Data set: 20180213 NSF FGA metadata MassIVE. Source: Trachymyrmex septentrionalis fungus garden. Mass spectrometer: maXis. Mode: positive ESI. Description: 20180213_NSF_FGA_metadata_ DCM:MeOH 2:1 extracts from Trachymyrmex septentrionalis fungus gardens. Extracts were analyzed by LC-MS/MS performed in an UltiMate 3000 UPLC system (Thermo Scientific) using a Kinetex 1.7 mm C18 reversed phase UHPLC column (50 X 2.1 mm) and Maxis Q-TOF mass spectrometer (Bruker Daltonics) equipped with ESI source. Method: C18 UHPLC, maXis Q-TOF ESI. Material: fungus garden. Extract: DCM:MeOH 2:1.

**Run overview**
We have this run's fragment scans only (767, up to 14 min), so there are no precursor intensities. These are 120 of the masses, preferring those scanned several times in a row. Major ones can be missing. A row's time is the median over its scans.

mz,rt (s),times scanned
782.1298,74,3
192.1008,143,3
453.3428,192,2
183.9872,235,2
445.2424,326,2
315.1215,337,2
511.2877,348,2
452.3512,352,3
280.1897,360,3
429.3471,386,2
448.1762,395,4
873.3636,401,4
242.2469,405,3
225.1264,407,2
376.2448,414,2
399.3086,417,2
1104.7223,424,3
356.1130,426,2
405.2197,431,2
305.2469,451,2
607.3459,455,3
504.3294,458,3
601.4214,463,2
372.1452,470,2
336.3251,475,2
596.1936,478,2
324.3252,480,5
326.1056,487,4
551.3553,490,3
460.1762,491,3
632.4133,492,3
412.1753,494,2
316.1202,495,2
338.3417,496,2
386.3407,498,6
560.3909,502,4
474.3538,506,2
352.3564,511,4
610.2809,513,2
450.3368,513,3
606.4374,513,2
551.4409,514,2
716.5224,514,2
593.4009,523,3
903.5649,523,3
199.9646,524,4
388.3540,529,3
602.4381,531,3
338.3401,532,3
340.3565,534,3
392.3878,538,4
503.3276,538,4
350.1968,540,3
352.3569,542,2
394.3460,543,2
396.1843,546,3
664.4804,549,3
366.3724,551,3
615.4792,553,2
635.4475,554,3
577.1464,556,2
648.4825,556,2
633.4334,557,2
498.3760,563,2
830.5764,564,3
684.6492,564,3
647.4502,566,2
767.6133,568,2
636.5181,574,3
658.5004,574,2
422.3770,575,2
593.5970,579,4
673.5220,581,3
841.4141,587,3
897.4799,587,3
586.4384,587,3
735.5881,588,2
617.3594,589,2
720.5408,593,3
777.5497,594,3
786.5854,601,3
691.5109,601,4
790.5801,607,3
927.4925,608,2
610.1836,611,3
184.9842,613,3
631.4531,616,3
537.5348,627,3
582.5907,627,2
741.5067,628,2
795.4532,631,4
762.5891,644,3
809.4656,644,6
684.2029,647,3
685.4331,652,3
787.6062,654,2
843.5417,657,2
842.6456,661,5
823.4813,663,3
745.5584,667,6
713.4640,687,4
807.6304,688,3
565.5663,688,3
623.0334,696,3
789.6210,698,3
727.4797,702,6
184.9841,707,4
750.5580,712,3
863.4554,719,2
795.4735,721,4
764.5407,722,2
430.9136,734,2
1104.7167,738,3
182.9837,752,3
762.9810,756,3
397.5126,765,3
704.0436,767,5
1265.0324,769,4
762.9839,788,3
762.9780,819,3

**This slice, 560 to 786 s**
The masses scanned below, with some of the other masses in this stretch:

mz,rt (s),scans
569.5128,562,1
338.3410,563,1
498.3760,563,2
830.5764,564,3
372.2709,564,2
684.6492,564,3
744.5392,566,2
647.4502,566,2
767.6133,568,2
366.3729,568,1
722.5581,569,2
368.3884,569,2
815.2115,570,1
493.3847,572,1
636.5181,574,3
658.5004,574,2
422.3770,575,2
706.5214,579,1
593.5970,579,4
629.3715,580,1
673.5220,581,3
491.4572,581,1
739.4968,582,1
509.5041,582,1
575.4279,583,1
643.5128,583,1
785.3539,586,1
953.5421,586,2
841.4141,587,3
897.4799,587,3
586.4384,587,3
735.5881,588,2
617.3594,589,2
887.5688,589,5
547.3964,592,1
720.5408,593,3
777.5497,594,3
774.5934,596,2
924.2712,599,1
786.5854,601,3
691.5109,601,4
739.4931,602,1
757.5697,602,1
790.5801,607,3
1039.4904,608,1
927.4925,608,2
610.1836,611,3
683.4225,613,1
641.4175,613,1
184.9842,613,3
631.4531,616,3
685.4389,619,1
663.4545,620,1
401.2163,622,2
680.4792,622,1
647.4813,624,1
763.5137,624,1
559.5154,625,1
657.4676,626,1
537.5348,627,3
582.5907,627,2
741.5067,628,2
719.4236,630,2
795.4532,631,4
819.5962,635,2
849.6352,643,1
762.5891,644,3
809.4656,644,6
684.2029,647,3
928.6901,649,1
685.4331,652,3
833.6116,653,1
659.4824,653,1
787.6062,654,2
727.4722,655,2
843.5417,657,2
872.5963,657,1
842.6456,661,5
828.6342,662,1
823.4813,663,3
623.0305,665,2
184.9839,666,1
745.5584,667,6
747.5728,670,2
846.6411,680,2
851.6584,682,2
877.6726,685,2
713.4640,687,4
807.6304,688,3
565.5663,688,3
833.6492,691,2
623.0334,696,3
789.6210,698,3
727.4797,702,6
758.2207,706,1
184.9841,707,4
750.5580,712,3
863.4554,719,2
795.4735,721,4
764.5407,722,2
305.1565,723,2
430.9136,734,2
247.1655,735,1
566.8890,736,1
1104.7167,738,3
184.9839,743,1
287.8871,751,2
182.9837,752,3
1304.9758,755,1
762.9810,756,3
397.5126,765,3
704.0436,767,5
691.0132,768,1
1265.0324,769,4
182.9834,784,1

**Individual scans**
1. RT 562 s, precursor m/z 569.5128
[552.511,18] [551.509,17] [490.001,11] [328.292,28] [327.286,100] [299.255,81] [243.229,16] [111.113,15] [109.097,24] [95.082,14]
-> Best ion formula, uncertain: C35H69O5+.
Annotated peaks:
- 243.229: C15H31O2+
- 299.255: C18H35O3+
- 327.286: C20H39O3+

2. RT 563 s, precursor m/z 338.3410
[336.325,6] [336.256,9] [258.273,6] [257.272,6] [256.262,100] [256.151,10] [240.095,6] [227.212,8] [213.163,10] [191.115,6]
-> [M+H]+ of C22H43NO; probably N-cyclohexylhexadecanamide, CCCCCCCCCCCCCCCC(=O)NC1CCCCC1 or a near isomer. Estimated probability 0.70. Likely class: Fatty Acyls. A better scan would help confirm this.
Annotated peaks:
- 256.262: C16H34NO+ loss of C6H10

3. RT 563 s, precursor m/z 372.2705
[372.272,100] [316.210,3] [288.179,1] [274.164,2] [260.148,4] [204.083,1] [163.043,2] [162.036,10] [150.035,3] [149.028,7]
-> Best ion formula, uncertain: C24H38NS+. Estimated probability 0.60.
Annotated peaks:
- 162.036: C9H8NS+
- 204.083: C12H14NS+
- 260.148: C16H22NS+
- 274.164: C17H24NS+ loss of C7H14
- 288.179: C18H26NS+ loss of C6H12
- 316.210: C20H30NS+ loss of C4H8
- 372.272: precursor
Ranked candidates for C24H37NS [M+H]+:
- 0.38 2-[(Z)-heptadec-8-enyl]-1,3-benzothiazole, CCCCCCCCC=CCCCCCCCc1nc2ccccc2s1
- 0.62 other

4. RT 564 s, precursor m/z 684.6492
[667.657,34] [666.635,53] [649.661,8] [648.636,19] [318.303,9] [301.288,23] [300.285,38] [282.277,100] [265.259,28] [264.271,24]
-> Probably Cer 42:0;O4, C42H85NO5, as [M+H]+. Estimated probability 0.75.
Annotated peaks:
- 282.277: C18H36NO+
- 301.288: C22H37+
- 666.635: C42H84NO4+ loss of H2O

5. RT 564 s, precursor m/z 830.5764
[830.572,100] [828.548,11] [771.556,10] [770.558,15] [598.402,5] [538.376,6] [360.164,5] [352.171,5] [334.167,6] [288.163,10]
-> Neutral losses: C2H4O2 to 770.558.

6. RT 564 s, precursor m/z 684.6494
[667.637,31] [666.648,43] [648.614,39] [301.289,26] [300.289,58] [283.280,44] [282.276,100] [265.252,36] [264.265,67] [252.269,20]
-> Composition C42H86NO5+; not identified further. Much of the strong signal is not assigned to this ion.

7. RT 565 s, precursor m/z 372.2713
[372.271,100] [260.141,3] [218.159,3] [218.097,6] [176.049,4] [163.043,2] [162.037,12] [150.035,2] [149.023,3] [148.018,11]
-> Best ion formula, uncertain: C24H38NS+.

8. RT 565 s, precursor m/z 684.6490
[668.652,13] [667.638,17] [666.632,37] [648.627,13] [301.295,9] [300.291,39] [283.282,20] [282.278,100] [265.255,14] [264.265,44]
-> Tentatively the lipid Cer 42:0;O4 (C42H85NO5, [M+H]+). Estimated probability 0.51.
Annotated peaks:
- 282.278: C18H36NO+
- 300.291: C18H38NO2+
- 648.627: C42H82NO3+ loss of 2 H2O

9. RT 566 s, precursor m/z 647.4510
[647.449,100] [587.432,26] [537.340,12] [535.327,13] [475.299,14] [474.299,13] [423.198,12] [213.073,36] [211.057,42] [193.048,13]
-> Ion C36H64NaO8+, likely [M+Na]+ of C36H64O8; structure open. A better scan would help confirm this. Estimated probability 0.80.
Annotated peaks:
- 211.057: C8H12NaO5+
- 213.073: C8H14NaO5+
- 423.198: C20H32NaO8+
- 475.299: C26H44NaO6+
- 535.327: C28H48NaO8+
- 587.432: C36H59O6+
- 647.449: precursor

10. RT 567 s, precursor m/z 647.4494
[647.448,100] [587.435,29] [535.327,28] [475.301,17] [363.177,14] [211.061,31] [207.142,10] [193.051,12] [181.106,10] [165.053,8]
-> Ion C36H64NaO8+, likely [M+Na]+ of C36H64O8; structure open. A better scan would help confirm this. Estimated probability 0.80.
Annotated peaks:
- 165.053: C7H10NaO3+
- 181.106: C7H17O5+
- 193.051: C10H9O4+
- 211.061: C10H11O5+
- 363.177: C18H28NaO6+
- 475.301: C26H44NaO6+
- 535.327: C28H48NaO8+
- 647.448: precursor

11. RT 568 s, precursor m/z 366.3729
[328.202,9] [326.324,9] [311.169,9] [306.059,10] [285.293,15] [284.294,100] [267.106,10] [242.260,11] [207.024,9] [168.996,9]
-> Best ion formula, uncertain: C24H48NO+. Estimated probability 0.71.
Annotated peaks:
- 284.294: C18H38NO+ loss of C6H10

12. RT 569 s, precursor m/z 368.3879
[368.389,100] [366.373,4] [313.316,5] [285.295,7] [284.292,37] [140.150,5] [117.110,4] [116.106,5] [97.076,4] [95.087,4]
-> Ion C24H50NO+, likely [M+H]+ of C24H49NO; structure open. Estimated probability 0.96.
Annotated peaks:
- 95.087: C7H11+
- 116.106: C6H14NO+
- 284.292: C18H38NO+ loss of C6H12
- 368.389: precursor
Ranked candidates for C24H49NO [M+H]+:
- 0.37 N-hexyloctadecanamide, CCCCCCCCCCCCCCCCCC(=O)NCCCCCC
- 0.63 other

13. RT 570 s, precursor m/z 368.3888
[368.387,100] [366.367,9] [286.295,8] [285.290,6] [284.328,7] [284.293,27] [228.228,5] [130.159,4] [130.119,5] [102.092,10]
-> Best ion formula, uncertain: C24H50NO+.

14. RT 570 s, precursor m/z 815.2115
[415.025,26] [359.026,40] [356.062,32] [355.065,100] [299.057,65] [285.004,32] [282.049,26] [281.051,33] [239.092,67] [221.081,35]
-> Likely siloxane background ion. A better scan would help confirm this. Estimated probability 0.93.

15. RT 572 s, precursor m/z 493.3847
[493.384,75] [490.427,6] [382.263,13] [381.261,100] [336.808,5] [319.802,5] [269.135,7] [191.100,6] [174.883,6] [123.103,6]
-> Ion C28H54NaO5+, likely [M+Na]+ of C28H54O5; structure open. A better scan would help confirm this. Estimated probability 0.78.
Annotated peaks:
- 269.135: C12H22NaO5+
- 381.261: C20H38NaO5+
- 493.384: precursor
Ranked candidates for C28H54O5 [M+Na]+:
- 0.17 2-ethylhexyl 6-[6-(2-ethylhexoxy)-6-oxohexoxy]hexanoate, CCCCC(CC)COC(=O)CCCCCOCCCCCC(=O)OCC(CC)CCCC
- 0.83 other

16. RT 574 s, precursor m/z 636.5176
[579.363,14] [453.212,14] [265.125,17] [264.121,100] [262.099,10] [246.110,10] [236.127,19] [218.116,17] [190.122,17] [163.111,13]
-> Formula candidates: C38H70NO6+ 0.36.

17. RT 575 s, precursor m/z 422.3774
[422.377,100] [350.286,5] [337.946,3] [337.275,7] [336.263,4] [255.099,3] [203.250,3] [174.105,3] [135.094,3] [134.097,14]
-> Best ion formula, uncertain: C30H48N+.

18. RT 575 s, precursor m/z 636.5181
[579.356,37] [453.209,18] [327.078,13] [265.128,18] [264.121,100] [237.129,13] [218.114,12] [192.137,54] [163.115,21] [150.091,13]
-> Best ion formula, uncertain: C38H70NO6+. Estimated probability 0.58.
Annotated peaks:
- 150.091: C9H12NO+
- 192.137: C12H18NO+
- 237.129: C17H17O+
- 264.121: C14H18NO4+

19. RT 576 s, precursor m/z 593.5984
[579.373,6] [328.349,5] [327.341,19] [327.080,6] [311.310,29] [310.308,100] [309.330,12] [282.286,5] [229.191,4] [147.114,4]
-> Best ion formula, uncertain: C38H77N2O2+. A better scan would help confirm this. Estimated probability 0.82.
Annotated peaks:
- 229.191: C12H25N2O2+
- 310.308: C20H40NO+
Ranked candidates for C38H76N2O2 [M+H]+:
- 0.31 CCCCCCCCCCCCCCCCCC(=O)NCCNC(=O)CCCCCCCCCCCCCCCCC
- 0.05 CC(C)CCCCCCCCCCCCCCC(=O)NCCNC(=O)CCCCCCCCCCCCCCC(C)C
- 0.64 other

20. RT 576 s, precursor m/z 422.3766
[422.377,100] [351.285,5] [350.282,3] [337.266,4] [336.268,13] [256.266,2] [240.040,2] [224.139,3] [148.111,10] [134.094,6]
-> Best ion formula, uncertain: C30H48N+.

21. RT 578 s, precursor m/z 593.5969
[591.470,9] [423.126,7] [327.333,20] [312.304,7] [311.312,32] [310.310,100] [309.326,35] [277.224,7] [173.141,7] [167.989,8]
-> Ion C38H77N2O2+, likely [M+H]+ of C38H76N2O2; structure open. Estimated probability 0.83.
Annotated peaks:
- 309.326: C20H41N2+
- 310.310: C20H40NO+
- 327.333: C20H43N2O+
Ranked candidates for C38H76N2O2 [M+H]+:
- 0.48 CCCCCCCCCCCCCCCCCC(=O)NCCNC(=O)CCCCCCCCCCCCCCCCC
- 0.05 CC(C)CCCCCCCCCCCCCCC(=O)NCCNC(=O)CCCCCCCCCCCCCCC(C)C
- 0.47 other

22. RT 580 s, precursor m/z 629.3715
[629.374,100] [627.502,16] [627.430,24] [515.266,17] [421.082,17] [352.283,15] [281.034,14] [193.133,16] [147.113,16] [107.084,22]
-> Best ion formula, uncertain: C38H55NaO4P+. Another ion of the same compound would help confirm this.

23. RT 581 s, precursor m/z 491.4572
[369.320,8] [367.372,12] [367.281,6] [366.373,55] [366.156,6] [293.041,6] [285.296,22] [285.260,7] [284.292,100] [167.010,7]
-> Formula candidates: C31H59N2O2+ 0.13.

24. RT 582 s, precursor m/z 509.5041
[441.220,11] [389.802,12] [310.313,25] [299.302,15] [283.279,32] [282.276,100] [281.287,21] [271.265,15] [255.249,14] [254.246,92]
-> Ion C32H65N2O2+, likely [M+H]+ of C32H64N2O2; structure open. A better scan would help confirm this. Estimated probability 0.89.
Annotated peaks:
- 254.246: C16H32NO+
- 282.276: C18H36NO+
Ranked candidates for C32H64N2O2 [M+H]+:
- 0.45 N-[2-(tetradecanoylamino)ethyl]hexadecanamide, CCCCCCCCCCCCCCCC(=O)NCCNC(=O)CCCCCCCCCCCCC
- 0.55 other

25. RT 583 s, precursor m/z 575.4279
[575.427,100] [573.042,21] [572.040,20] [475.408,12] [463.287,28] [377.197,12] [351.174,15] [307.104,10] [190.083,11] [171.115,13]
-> Best ion formula, uncertain: C33H60NaO6+. A better scan would help confirm this.

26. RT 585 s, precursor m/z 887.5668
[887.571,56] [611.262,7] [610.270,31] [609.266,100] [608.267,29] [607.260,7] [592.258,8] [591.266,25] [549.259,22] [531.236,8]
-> Best ion formula, uncertain: C55H75N4O6+. Estimated probability 0.58. Likely class: Tetrapyrroles and derivatives.
Annotated peaks:
- 531.236: C33H31N4O3+
- 549.259: C36H37O5+
- 609.266: C35H37N4O6+
- 887.571: precursor
Ranked candidates for C55H74N4O6 [M+H]+:
- 0.15 Bacteriochlorophyll B, CC=C1c2cc3[nH]c4c(c3C)C(=O)C(C(=O)OC)c4c3nc(cc4[nH]c(cc(n2)C1C)c(C(C)=O)c4C)C(C)C3CCC(=O)OCC=C(C)CCCC(C)CCCC(C)CCCC(C)C
- 0.04 C=Cc1c2[nH]c(c1C)C=C1NC(=C3c4[nH]c(c(C)c4C(=O)C3C(=O)OC)C=c3[nH]c(c(C=O)c3CC)=C2)C(CCC(=O)OCC=C(C)CCCC(C)CCCC(C)CCCC(C)C)C1C
- 0.81 other

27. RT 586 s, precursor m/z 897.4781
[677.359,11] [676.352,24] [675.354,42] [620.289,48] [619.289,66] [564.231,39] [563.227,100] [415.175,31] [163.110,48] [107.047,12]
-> Best ion formula, uncertain: C53H69O12+. Estimated probability 0.57.
Annotated peaks:
- 415.175: C23H27O7+
- 563.227: C32H35O9+
- 619.289: C36H43O9+
- 675.354: C40H51O9+
Ranked candidates for C53H68O12 [M+H]+:
- 0.14 CC(C)(C)c1cc(CCC(=O)OCC(COC(=O)CCc2ccc(O)cc2)(COC(=O)CCc2ccc(O)cc2)COC(=O)CCc2cc(C(C)(C)C)c(O)c(C(C)(C)C)c2)ccc1O (in silico)
- 0.86 other

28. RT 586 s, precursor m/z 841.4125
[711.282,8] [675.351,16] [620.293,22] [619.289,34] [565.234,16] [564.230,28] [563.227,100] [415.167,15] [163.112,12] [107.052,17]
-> [M+H]+ of C49H60O12; best candidate, uncertain: CC(C)(C)c1cc(CCC(=O)OCC(COC(=O)CCc2ccc(O)cc2)(COC(=O)CCc2ccc(O)cc2)COC(=O)CCc2ccc(O)cc2)cc(C(C)(C)C)c1O. Estimated probability 0.59. Likely class: Carboxylic acids and derivatives. A better scan would help confirm this.
Annotated peaks:
- 163.112: C11H15O+
- 415.167: C30H23O2+
- 563.227: C32H35O9+
- 619.289: C36H43O9+
- 711.282: C41H43O11+
Ranked candidates for C49H60O12 [M+H]+:
- 0.59 CC(C)(C)c1cc(CCC(=O)OCC(COC(=O)CCc2ccc(O)cc2)(COC(=O)CCc2ccc(O)cc2)COC(=O)CCc2ccc(O)cc2)cc(C(C)(C)C)c1O
- 0.41 other

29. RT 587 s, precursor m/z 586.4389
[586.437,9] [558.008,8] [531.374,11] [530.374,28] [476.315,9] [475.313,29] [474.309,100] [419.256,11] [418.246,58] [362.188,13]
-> Ion C36H61NO3P+, likely [M+H]+ of C36H60NO3P; structure open. Estimated probability 0.81.
Annotated peaks:
- 362.188: C20H29NO3P+
- 418.246: C24H37NO3P+
- 474.309: C28H45NO3P+
- 530.374: C32H53NO3P+ loss of C4H8
- 586.437: precursor
Ranked candidates for C36H60NO3P [M+H]+:
- 0.11 CCCCN(CCCC)P(=O)(Oc1ccc(C(C)(C)C)cc1C(C)(C)C)Oc1ccc(C(C)(C)C)cc1C(C)(C)C (in silico)
- 0.03 CC(C)(C)c1cc(C(C)(C)C)c(OP(N)(=O)Oc2c(C(C)(C)C)cc(C(C)(C)C)cc2C(C)(C)C)c(C(C)(C)C)c1 (in silico)
- 0.86 other

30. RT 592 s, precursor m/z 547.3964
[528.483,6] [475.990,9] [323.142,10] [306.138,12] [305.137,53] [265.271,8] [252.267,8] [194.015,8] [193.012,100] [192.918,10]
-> Ion C33H55O6+, likely [M+H]+ of C33H54O6; structure open. Estimated probability 0.87. Likely class: Benzene and substituted derivatives. A better scan would help confirm this.
Annotated peaks:
- 193.012: C9H5O5+
- 305.137: C17H21O5+

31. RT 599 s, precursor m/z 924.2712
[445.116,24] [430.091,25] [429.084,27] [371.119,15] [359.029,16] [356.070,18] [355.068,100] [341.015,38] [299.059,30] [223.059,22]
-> Likely siloxane background ion. A better scan would help confirm this. Estimated probability 0.93.

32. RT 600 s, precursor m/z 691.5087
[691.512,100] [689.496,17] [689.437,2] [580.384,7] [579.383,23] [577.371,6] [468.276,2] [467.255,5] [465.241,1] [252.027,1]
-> Best ion formula, uncertain: C39H72NaO8+. Another ion of the same compound would help confirm this.

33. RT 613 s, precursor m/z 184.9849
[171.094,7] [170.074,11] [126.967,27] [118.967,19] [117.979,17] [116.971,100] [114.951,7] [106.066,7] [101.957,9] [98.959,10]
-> Likely inorganic or metal-containing ion. Estimated probability 0.80.

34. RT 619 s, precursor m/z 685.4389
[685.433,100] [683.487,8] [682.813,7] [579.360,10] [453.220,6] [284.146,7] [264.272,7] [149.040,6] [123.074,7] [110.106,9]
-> Composition C42H63NaO4P+; not identified further. Another ion of the same compound would help confirm this.

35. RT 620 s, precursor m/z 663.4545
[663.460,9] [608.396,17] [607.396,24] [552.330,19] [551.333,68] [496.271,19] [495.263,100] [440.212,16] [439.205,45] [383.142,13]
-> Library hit: Tris(2,4-di-tert-butylphenyl)phosphate; C42H63O4P; [M+H]+; CC(C)(C)c1ccc(OP(=O)(Oc2ccc(C(C)(C)C)cc2C(C)(C)C)Oc2ccc(C(C)(C)C)cc2C(C)(C)C)c(C(C)(C)C)c1.
Annotated peaks:
- 383.142: C22H24O4P+
- 439.205: C26H32O4P+
- 495.263: C30H40O4P+

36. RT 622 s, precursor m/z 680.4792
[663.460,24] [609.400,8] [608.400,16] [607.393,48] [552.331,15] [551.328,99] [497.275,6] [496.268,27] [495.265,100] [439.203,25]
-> Elutes with scan 35, and the two masses fit one molecule, C42H63O4P, as [M+H]+ there and [M+NH4]+ here. Likely Tris(2,4-di-tert-butylphenyl)phosphate, CC(C)(C)c1ccc(OP(=O)(Oc2ccc(C(C)(C)C)cc2C(C)(C)C)Oc2ccc(C(C)(C)C)cc2C(C)(C)C)c(C(C)(C)C)c1 (C42H63O4P, [M+NH4]+). Estimated probability 0.79. Likely class: Organic phosphoric acids and derivatives.
Annotated peaks:
- 439.203: C26H32O4P+
- 495.265: C30H40O4P+
- 551.328: C34H48O4P+
- 607.393: C38H56O4P+ loss of C4H11N
Ranked candidates for C42H63O4P [M+NH4]+:
- 0.79 Tris(2,4-di-tert-butylphenyl)phosphate, CC(C)(C)c1ccc(OP(=O)(Oc2ccc(C(C)(C)C)cc2C(C)(C)C)Oc2ccc(C(C)(C)C)cc2C(C)(C)C)c(C(C)(C)C)c1
- 0.21 other

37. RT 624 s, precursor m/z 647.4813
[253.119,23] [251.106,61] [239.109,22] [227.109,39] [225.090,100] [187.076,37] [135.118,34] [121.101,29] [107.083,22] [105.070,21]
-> Low-mass fragments fit 121.101 C9H13+, 105.070 C8H9+.

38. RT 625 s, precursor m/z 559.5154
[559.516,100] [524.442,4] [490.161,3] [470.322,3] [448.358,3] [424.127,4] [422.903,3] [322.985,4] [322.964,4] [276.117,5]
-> Composition C34H68N2NaO2+; not identified further. Another ion of the same compound would help confirm this.

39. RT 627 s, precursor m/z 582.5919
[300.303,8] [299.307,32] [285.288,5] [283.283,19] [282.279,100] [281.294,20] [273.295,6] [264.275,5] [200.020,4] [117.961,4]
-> Tentatively N-[2-(hexadecanoylamino)ethyl]octadecanamide, CCCCCCCCCCCCCCCCCC(=O)NCCNC(=O)CCCCCCCCCCCCCCC or a related isomer (C36H72N2O2, [M+NH4]+). A better scan would help confirm this. Estimated probability 0.67.
Annotated peaks:
- 281.294: C18H37N2+
- 282.279: C18H36NO+
- 299.307: C18H39N2O+

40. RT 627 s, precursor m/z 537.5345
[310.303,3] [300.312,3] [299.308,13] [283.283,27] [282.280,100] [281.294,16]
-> Tentatively N-[2-(hexadecanoylamino)ethyl]hexadecanamide, CCCCCCCCCCCCCCCC(=O)NCCNC(=O)CCCCCCCCCCCCCCC or a related isomer (C34H68N2O2, [M+H]+). Estimated probability 0.68.
Annotated peaks:
- 281.294: C18H37N2+
- 282.280: C18H36NO+
- 299.308: C18H39N2O+

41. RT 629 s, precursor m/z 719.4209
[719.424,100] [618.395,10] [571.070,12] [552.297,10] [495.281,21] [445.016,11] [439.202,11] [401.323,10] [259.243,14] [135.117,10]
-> Low-mass fragments fit 135.117 C10H15+.

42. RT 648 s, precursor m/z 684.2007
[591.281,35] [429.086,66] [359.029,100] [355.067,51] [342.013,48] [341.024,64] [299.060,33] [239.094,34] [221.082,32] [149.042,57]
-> Likely siloxane background ion. A better scan would help confirm this. Estimated probability 0.93.

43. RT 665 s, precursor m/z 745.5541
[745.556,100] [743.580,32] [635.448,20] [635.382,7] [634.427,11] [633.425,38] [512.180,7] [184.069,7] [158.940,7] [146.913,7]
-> Best ion formula, uncertain: C45H77O8+. A better scan would help confirm this.

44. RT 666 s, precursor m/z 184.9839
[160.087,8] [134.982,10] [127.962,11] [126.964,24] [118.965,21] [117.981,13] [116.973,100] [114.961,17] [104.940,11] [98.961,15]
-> Likely inorganic or metal-containing ion. Estimated probability 0.80.

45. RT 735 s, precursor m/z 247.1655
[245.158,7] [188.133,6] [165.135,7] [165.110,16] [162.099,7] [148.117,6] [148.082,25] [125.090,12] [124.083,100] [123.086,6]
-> Composition C12H19N6+; not identified further. A better scan would help confirm this. Much of the strong signal is not assigned to this ion.

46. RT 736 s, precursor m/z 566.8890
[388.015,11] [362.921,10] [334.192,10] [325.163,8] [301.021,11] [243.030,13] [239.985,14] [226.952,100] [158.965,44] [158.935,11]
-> Likely salt cluster ion. Estimated probability 0.86.

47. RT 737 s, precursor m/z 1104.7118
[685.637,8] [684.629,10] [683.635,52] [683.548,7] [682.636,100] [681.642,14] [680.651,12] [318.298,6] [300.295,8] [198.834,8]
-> Best ion formula, uncertain: C54H107NO19P+. Estimated probability 0.58.
Annotated peaks:
- 318.298: C18H40NO3+
- 680.651: C43H86NO4+
- 681.642: C43H85O5+
- 682.636: C42H84NO5+
- 683.548: C40H75O8+
Ranked candidates for C54H106NO19P [M+H]+:
- 0.29 MIPC-D (C24), CCCCCCCCCCCCCCCCCCCCCC(O)C(O)C(=O)NC(COP(=O)(O)OC1C(O)C(O)C(O)C(O)C1OC1OC(CO)C(O)C(O)C1O)C(O)C(O)CCCCCCCCCCCCCC
- 0.71 other

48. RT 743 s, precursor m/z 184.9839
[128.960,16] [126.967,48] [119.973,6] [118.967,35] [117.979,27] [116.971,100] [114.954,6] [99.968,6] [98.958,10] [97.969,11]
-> Likely inorganic or metal-containing ion. Estimated probability 0.80.

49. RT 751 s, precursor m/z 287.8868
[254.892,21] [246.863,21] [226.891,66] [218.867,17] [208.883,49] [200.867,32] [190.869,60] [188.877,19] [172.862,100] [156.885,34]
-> Best ion formula, uncertain: C5H4BrN3NaOS2+. Much of the strong signal is not assigned to this ion.

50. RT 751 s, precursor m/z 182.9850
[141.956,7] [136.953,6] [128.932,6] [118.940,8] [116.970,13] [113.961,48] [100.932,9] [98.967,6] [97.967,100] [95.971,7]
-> Likely inorganic or metal-containing ion. Estimated probability 0.80.

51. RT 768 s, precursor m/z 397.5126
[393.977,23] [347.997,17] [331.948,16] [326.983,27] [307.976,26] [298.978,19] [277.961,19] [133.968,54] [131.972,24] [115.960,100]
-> Likely inorganic or metal-containing ion. A better scan would help confirm this. Estimated probability 0.68.

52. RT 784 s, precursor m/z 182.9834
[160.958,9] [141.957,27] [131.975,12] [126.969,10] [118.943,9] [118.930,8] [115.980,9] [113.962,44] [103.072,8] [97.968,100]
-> Likely inorganic or metal-containing ion. Estimated probability 0.80.

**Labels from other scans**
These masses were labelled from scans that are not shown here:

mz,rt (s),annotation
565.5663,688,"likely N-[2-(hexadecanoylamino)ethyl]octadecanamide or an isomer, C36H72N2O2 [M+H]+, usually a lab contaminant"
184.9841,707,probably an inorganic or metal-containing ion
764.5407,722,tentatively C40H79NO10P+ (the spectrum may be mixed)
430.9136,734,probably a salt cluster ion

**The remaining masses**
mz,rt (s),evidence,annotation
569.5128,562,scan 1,tentatively C35H69O5+
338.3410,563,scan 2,"likely N-cyclohexylhexadecanamide or an isomer, C22H43NO [M+H]+, usually a lab contaminant"
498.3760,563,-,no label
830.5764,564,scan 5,no label
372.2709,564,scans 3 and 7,tentatively C24H38NS+
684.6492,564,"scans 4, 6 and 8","likely Cer 42:0;O4, C42H85NO5 [M+H]+"
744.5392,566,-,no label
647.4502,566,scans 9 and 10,probably C36H64O8 [M+Na]+
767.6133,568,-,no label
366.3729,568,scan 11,tentatively C24H48NO+
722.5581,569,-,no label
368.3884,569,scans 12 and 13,probably C24H49NO [M+H]+
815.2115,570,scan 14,probably a siloxane background ion
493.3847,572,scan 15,probably C28H54O5 [M+Na]+
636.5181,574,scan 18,tentatively C38H70NO6+
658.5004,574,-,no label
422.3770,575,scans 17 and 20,tentatively C30H48N+
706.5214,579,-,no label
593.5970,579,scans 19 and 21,probably C38H76N2O2 [M+H]+
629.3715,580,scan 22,tentatively C38H55NaO4P+
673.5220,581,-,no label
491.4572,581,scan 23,no label
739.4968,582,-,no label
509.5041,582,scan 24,probably C32H64N2O2 [M+H]+
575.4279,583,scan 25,tentatively C33H60NaO6+
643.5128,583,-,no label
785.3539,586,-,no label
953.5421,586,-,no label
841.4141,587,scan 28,"tentatively CC(C)(C)c1cc(CCC(=O)OCC(COC(=O)CCc2ccc(O)cc2)(COC(=O)CCc2ccc(O)cc2)COC(=O)CCc2ccc(O)cc2)cc(C(C)(C)C)c1O, C49H60O12 [M+H]+, usually a lab contaminant"
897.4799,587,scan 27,tentatively C53H69O12+
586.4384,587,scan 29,probably C36H60NO3P [M+H]+
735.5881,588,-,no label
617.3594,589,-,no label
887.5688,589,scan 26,tentatively C55H75N4O6+
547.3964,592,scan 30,probably C33H54O6 [M+H]+
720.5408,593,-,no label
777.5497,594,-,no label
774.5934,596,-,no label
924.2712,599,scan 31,probably a siloxane background ion
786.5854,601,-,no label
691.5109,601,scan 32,tentatively C39H72NaO8+
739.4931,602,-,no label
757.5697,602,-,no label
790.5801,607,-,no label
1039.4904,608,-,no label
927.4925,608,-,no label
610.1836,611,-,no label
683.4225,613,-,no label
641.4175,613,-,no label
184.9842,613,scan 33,probably an inorganic or metal-containing ion
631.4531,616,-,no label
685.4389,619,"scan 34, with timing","probably [M+Na]+ of the molecule that gives 663.4545 (putatively Tris(2,4-di-tert-butylphenyl)phosphate), usually a lab contaminant"
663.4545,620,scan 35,"putatively Tris(2,4-di-tert-butylphenyl)phosphate, C42H63O4P [M+H]+, usually a lab contaminant"
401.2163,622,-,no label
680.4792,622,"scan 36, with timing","probably [M+NH4]+ of the molecule that gives 663.4545 (putatively Tris(2,4-di-tert-butylphenyl)phosphate), usually a lab contaminant"
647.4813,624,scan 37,no label
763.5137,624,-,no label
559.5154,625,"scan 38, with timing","probably [M+Na]+ of the molecule that gives 537.5348 (tentatively N-[2-(hexadecanoylamino)ethyl]hexadecanamide or an isomer), usually a lab contaminant"
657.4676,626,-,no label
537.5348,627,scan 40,"tentatively N-[2-(hexadecanoylamino)ethyl]hexadecanamide or an isomer, C34H68N2O2 [M+H]+, usually a lab contaminant"
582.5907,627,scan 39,"tentatively N-[2-(hexadecanoylamino)ethyl]octadecanamide or an isomer, C36H72N2O2 [M+NH4]+, usually a lab contaminant"
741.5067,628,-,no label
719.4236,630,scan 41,no label
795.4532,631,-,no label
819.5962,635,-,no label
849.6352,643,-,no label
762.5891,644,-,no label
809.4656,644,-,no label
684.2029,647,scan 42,probably a siloxane background ion
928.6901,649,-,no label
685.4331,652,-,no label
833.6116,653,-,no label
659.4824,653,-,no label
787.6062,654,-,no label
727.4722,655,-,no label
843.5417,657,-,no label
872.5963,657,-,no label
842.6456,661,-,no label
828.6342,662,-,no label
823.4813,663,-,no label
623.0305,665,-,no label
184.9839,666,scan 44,probably an inorganic or metal-containing ion
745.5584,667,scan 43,tentatively C45H77O8+
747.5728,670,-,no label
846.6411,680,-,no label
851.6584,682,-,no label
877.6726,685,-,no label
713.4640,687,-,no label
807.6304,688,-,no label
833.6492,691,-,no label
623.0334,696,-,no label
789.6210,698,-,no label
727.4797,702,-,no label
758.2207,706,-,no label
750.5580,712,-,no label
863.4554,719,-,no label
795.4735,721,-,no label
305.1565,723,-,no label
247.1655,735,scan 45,probably C12H19N6+ (the spectrum may be mixed)
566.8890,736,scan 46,probably a salt cluster ion
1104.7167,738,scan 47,tentatively C54H107NO19P+
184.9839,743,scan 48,probably an inorganic or metal-containing ion
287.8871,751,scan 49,tentatively C5H4BrN3NaOS2+ (the spectrum may be mixed)
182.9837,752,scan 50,probably an inorganic or metal-containing ion
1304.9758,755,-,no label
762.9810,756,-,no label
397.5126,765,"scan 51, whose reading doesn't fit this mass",no label
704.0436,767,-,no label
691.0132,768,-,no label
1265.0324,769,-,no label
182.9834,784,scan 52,probably an inorganic or metal-containing ion

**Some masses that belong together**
- At 620 s, 3 masses probably come from one molecule, putatively Tris(2,4-di-tert-butylphenyl)phosphate (C42H63O4P), usually a lab contaminant: 663.4545 [M+H]+, 685.4389 [M+Na]+ and 680.4792 [M+NH4]+.
- At 627 s, 2 masses probably come from one molecule, tentatively N-[2-(hexadecanoylamino)ethyl]hexadecanamide or an isomer (C34H68N2O2), usually a lab contaminant: 537.5348 [M+H]+ and 559.5154 [M+Na]+.